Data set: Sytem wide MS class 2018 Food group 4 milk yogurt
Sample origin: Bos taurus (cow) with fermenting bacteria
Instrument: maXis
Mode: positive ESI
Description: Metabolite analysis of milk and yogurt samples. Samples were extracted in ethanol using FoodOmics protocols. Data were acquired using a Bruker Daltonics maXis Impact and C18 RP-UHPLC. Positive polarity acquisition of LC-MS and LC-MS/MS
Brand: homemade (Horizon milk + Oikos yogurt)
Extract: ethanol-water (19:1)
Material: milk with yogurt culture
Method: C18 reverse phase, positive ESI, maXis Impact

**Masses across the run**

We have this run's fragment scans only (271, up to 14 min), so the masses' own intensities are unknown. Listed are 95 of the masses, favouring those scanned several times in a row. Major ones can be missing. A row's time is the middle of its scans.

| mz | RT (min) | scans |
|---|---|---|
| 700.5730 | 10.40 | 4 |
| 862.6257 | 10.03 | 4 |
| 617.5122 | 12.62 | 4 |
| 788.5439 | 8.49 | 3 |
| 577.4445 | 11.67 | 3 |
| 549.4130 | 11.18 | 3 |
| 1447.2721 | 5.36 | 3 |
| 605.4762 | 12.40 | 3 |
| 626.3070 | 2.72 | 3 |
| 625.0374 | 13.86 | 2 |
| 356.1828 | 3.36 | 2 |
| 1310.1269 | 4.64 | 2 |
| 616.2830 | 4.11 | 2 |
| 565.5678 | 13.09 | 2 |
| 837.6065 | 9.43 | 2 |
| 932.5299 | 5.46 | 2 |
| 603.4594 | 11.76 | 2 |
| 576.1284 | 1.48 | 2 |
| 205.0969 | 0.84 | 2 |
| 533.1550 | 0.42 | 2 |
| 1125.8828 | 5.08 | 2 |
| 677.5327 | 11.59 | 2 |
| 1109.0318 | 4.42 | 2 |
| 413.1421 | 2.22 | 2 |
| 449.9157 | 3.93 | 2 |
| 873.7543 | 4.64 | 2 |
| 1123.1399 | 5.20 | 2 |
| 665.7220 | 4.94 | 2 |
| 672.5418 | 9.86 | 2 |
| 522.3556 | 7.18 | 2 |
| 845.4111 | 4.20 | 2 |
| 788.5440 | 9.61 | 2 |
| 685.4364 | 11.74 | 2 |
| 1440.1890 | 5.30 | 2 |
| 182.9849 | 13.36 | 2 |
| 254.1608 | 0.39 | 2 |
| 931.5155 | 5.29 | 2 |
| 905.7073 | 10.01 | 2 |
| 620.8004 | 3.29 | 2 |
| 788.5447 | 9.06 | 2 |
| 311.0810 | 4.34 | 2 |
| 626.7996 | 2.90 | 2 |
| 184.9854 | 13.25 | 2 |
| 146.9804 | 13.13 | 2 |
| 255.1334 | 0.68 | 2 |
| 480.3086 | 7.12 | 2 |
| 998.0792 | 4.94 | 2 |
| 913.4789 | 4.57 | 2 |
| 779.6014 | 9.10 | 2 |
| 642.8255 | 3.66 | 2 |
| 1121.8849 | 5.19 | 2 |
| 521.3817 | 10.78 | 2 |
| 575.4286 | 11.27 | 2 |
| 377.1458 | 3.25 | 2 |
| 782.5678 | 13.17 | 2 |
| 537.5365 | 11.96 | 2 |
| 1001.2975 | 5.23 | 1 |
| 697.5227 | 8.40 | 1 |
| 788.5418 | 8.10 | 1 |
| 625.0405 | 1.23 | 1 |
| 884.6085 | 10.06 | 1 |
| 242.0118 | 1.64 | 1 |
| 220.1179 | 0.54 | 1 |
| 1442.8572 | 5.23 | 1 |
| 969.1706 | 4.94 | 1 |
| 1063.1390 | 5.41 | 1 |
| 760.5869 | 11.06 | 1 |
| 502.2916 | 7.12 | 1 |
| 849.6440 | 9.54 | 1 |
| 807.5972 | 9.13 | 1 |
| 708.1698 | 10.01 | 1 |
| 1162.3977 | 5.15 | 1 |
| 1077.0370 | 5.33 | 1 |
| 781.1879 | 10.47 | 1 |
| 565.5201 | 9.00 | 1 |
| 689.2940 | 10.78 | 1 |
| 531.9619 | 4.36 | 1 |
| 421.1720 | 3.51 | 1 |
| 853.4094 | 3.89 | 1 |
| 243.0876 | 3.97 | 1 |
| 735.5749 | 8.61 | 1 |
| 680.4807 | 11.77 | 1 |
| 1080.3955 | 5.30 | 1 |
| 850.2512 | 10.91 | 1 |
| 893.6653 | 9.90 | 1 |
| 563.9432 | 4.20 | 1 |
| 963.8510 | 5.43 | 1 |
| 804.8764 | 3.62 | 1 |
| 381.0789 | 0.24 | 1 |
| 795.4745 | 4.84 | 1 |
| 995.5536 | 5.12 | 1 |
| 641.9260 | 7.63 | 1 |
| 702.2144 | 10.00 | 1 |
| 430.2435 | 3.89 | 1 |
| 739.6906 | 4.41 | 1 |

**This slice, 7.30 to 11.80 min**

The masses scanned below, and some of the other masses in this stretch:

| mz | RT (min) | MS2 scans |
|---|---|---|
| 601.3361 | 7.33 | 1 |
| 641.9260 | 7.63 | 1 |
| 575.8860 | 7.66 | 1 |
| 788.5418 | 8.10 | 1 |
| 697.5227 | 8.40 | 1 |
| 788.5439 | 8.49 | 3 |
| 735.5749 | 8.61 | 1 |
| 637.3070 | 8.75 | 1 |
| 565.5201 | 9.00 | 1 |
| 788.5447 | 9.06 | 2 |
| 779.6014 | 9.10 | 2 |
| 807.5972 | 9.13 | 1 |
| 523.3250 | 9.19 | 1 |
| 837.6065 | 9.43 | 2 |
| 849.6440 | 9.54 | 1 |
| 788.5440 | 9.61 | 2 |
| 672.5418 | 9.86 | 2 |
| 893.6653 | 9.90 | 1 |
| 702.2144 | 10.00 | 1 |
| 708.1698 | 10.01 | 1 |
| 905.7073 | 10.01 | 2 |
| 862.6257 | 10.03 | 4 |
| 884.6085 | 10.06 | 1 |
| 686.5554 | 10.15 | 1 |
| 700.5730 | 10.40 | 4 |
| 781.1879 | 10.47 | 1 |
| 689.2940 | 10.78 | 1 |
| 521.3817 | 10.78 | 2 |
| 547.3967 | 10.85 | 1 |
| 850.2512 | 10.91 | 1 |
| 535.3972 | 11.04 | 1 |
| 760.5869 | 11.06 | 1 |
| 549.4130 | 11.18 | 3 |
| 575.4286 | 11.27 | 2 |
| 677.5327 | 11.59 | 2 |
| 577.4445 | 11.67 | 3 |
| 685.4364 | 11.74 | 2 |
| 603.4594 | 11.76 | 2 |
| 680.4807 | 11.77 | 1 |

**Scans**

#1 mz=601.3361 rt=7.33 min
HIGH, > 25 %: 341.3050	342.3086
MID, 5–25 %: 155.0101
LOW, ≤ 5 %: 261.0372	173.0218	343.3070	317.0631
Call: Fragments: 341.3050 C21H41O3+, 261.0372 C6H14O9P+, 155.0101 C3H8O5P+. Probably LPI 18:0, C27H53O12P, as [M+H]+.

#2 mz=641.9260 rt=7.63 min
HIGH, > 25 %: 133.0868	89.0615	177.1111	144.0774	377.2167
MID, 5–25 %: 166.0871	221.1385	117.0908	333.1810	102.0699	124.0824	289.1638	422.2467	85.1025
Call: By mass alone: 144.0774 C5H10N3O2+, 117.0908 C6H13O2+.

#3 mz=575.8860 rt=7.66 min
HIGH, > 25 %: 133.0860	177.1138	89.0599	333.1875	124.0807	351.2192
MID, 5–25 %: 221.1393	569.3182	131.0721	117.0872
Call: By mass alone: 133.0860 C6H13O3+, 89.0599 C4H9O2+.

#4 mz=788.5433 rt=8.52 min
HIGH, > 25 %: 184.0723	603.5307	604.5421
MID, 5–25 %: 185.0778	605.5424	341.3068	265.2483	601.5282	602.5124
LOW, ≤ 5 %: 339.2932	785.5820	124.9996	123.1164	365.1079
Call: Assigned product ions: 604.5421 C35H75NO4P+, 341.3068 C21H41O3+. Ion formula C42H79NO10P+; adduct and structure open.

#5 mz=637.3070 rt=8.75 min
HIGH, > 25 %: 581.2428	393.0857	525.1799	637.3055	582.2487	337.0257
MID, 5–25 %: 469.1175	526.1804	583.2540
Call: Assigned product ions: 581.2428 C29H43O8P2+, 393.0857 C15H23O8P2+. Ion formula probably C33H51O8P2+.
Ranked candidates for C33H50O8P2 [M+H]+:
CC(C)(C)c1ccc(OP2(=O)OCC3(CO2)COP(=O)(Oc2ccc(C(C)(C)C)cc2C(C)(C)C)OC3)c(C(C)(C)C)c1 (0.47)
not listed (0.53)

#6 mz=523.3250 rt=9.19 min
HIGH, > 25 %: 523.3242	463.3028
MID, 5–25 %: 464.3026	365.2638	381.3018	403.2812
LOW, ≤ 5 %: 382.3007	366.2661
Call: Assigned product ions: 463.3028 C25H44NaO6+, 403.2812 C23H40NaO4+, 381.3018 C23H41O4+. [M+Na]+ of C27H48O8; a weak lead is 2,3-diacetyloxypropyl 12-acetyloxyoctadecanoate, CCCCCCC(CCCCCCCCCCC(=O)OCC(COC(C)=O)OC(C)=O)OC(C)=O or something close to it.
Ranked candidates for C27H48O8 [M+Na]+:
2,3-diacetyloxypropyl 12-acetyloxyoctadecanoate, CCCCCCC(CCCCCCCCCCC(=O)OCC(COC(C)=O)OC(C)=O)OC(C)=O (0.37)
1,3-diacetyloxypropan-2-yl 12-acetyloxyoctadecanoate, CCCCCCC(CCCCCCCCCCC(=O)OC(COC(C)=O)COC(C)=O)OC(C)=O (0.07)
CCCCCCCC(CCCCCCCCCC(=O)OCC(COC(C)=O)OC(C)=O)OC(C)=O (0.06)
2,3-diacetyloxypropyl 3-acetyloxyoctadecanoate, CCCCCCCCCCCCCCCC(CC(=O)OCC(COC(C)=O)OC(C)=O)OC(C)=O (0.03)
not listed (0.47)

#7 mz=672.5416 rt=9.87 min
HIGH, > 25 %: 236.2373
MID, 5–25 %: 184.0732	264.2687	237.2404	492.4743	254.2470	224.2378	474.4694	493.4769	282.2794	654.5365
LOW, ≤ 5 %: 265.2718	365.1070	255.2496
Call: Fragments: 474.4694 C32H60NO+, 264.2687 C18H34N+, 236.2373 C16H30N+, 224.2378 C15H30N+. Probably HexCer 32:1;O2, C38H73NO8, as [M+H]+.

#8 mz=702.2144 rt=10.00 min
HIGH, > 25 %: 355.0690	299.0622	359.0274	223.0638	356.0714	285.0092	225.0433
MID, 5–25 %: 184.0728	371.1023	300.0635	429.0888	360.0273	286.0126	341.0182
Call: Reads as siloxane background ion.

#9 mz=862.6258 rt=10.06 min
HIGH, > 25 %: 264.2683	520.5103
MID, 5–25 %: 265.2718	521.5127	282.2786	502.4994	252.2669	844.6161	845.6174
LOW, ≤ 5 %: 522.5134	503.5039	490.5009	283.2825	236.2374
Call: C46H87NO13, seen as [M+H]+: Hex2Cer 18:1;O2/16:0. Class: dihexosylceramide.

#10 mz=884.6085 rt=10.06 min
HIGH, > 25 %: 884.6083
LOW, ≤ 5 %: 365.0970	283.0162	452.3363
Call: Comes out with scan 9, and the two masses fit one molecule, C46H87NO13, as [M+H]+ there and [M+Na]+ here. That would make the ion C46H87NNaO13+.

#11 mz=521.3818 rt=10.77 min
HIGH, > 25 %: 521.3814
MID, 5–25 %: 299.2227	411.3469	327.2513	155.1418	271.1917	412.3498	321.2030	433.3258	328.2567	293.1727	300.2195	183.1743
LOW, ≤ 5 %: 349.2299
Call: Ion formula probably C29H54NaO6+.

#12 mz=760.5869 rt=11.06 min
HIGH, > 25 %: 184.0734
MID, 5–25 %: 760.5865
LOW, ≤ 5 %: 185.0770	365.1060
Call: Likely formula C42H82NO8P ([M+H]+, ion C42H83NO8P+). Likely class: Glycerophospholipids.

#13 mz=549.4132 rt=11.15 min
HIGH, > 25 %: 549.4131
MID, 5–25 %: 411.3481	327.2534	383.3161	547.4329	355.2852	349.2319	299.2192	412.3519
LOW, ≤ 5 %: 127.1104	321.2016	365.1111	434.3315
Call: Ion formula probably C31H58NaO6+.

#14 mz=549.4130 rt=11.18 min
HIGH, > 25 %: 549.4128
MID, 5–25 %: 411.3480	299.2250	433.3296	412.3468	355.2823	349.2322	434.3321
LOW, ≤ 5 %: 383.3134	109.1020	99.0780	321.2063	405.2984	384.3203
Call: Ion formula probably C31H58NaO6+.

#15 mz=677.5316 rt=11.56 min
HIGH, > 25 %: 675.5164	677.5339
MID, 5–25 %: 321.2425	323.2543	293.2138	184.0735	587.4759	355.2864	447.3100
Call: Fragment formulas: 447.3100 C25H44NaO5+, 321.2425 C20H33O3+. Ion formula probably C39H74NaO7+.

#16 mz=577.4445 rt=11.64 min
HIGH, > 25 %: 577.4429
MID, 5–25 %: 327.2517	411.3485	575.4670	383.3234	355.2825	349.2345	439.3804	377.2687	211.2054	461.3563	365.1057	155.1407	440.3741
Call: Fragments: 439.3804 C27H51O4+, 411.3485 C25H47O4+, 355.2825 C19H40NaO4+, 349.2345 C19H34NaO4+, 327.2517 C17H36NaO4+, 211.2054 C14H27O+. Likely formula C33H62O6 ([M+Na]+, ion C33H62NaO6+). Likely class: Glycerolipids.

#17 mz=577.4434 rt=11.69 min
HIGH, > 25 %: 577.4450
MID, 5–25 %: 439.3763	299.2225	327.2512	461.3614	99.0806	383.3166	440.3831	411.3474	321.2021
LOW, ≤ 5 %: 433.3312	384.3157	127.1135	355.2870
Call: Assigned product ions: 439.3763 C25H52NaO4+, 299.2225 C17H31O4+. Ion formula probably C33H62NaO6+.

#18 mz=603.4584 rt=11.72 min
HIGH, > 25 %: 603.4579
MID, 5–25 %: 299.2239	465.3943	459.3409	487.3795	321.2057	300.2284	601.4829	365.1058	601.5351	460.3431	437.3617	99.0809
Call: Ion formula probably C35H64NaO6+. A better scan would help confirm this.

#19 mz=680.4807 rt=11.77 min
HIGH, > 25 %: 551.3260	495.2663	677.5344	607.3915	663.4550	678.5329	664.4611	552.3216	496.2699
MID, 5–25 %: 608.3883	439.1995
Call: Assigned ions: 607.3915 C38H56O4P+, 495.2663 C30H40O4P+. Ion formula probably C42H67NO4P+.

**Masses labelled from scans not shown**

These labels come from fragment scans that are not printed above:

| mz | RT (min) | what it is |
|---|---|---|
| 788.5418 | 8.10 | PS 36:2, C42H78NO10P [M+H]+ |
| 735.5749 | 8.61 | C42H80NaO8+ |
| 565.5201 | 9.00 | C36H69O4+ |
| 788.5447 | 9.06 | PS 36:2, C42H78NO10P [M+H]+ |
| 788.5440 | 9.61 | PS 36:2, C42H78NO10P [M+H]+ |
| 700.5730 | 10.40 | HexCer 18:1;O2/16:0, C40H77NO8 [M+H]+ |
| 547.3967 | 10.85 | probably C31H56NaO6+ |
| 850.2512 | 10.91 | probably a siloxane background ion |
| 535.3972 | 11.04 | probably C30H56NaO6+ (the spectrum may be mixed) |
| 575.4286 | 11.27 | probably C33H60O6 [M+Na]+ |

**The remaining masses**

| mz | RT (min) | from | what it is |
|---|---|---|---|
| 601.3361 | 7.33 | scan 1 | likely LPI 18:0, C27H53O12P [M+H]+ |
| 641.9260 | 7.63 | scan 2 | not assigned |
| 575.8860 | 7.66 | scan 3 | not assigned |
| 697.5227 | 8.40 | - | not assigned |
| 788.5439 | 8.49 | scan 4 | probably C42H79NO10P+ |
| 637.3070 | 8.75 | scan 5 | tentatively C33H51O8P2+ |
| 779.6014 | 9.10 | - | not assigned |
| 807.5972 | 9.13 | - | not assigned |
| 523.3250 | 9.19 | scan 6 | tentatively 2,3-diacetyloxypropyl 12-acetyloxyoctadecanoate or an isomer, C27H48O8 [M+Na]+ |
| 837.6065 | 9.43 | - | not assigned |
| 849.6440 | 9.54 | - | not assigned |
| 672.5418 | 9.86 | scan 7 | likely HexCer 32:1;O2, C38H73NO8 [M+H]+ |
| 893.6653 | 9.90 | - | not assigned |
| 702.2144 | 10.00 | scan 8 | probably a siloxane background ion |
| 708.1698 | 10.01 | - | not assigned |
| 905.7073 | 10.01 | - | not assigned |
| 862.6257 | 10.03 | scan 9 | putatively Hex2Cer 18:1;O2/16:0, C46H87NO13 [M+H]+ |
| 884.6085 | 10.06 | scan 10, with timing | probably [M+Na]+ of the molecule that gives 862.6257 (putatively Hex2Cer 18:1;O2/16:0) |
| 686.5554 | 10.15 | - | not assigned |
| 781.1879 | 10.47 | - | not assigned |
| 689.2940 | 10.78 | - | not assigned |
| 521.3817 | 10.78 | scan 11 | tentatively C29H54NaO6+ |
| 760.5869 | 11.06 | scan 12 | probably C42H82NO8P [M+H]+ |
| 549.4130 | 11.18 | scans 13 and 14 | tentatively C31H58NaO6+ |
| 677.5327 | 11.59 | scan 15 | tentatively C39H74NaO7+ |
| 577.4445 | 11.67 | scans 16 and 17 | probably C33H62O6 [M+Na]+ |
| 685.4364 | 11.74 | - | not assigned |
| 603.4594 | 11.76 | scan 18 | tentatively C35H64NaO6+ |
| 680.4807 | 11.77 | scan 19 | tentatively C42H67NO4P+ |

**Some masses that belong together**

- At 10.03 min, 2 masses probably come from one molecule, putatively Hex2Cer 18:1;O2/16:0 (C46H87NO13): 862.6257 [M+H]+ and 884.6085 [M+Na]+.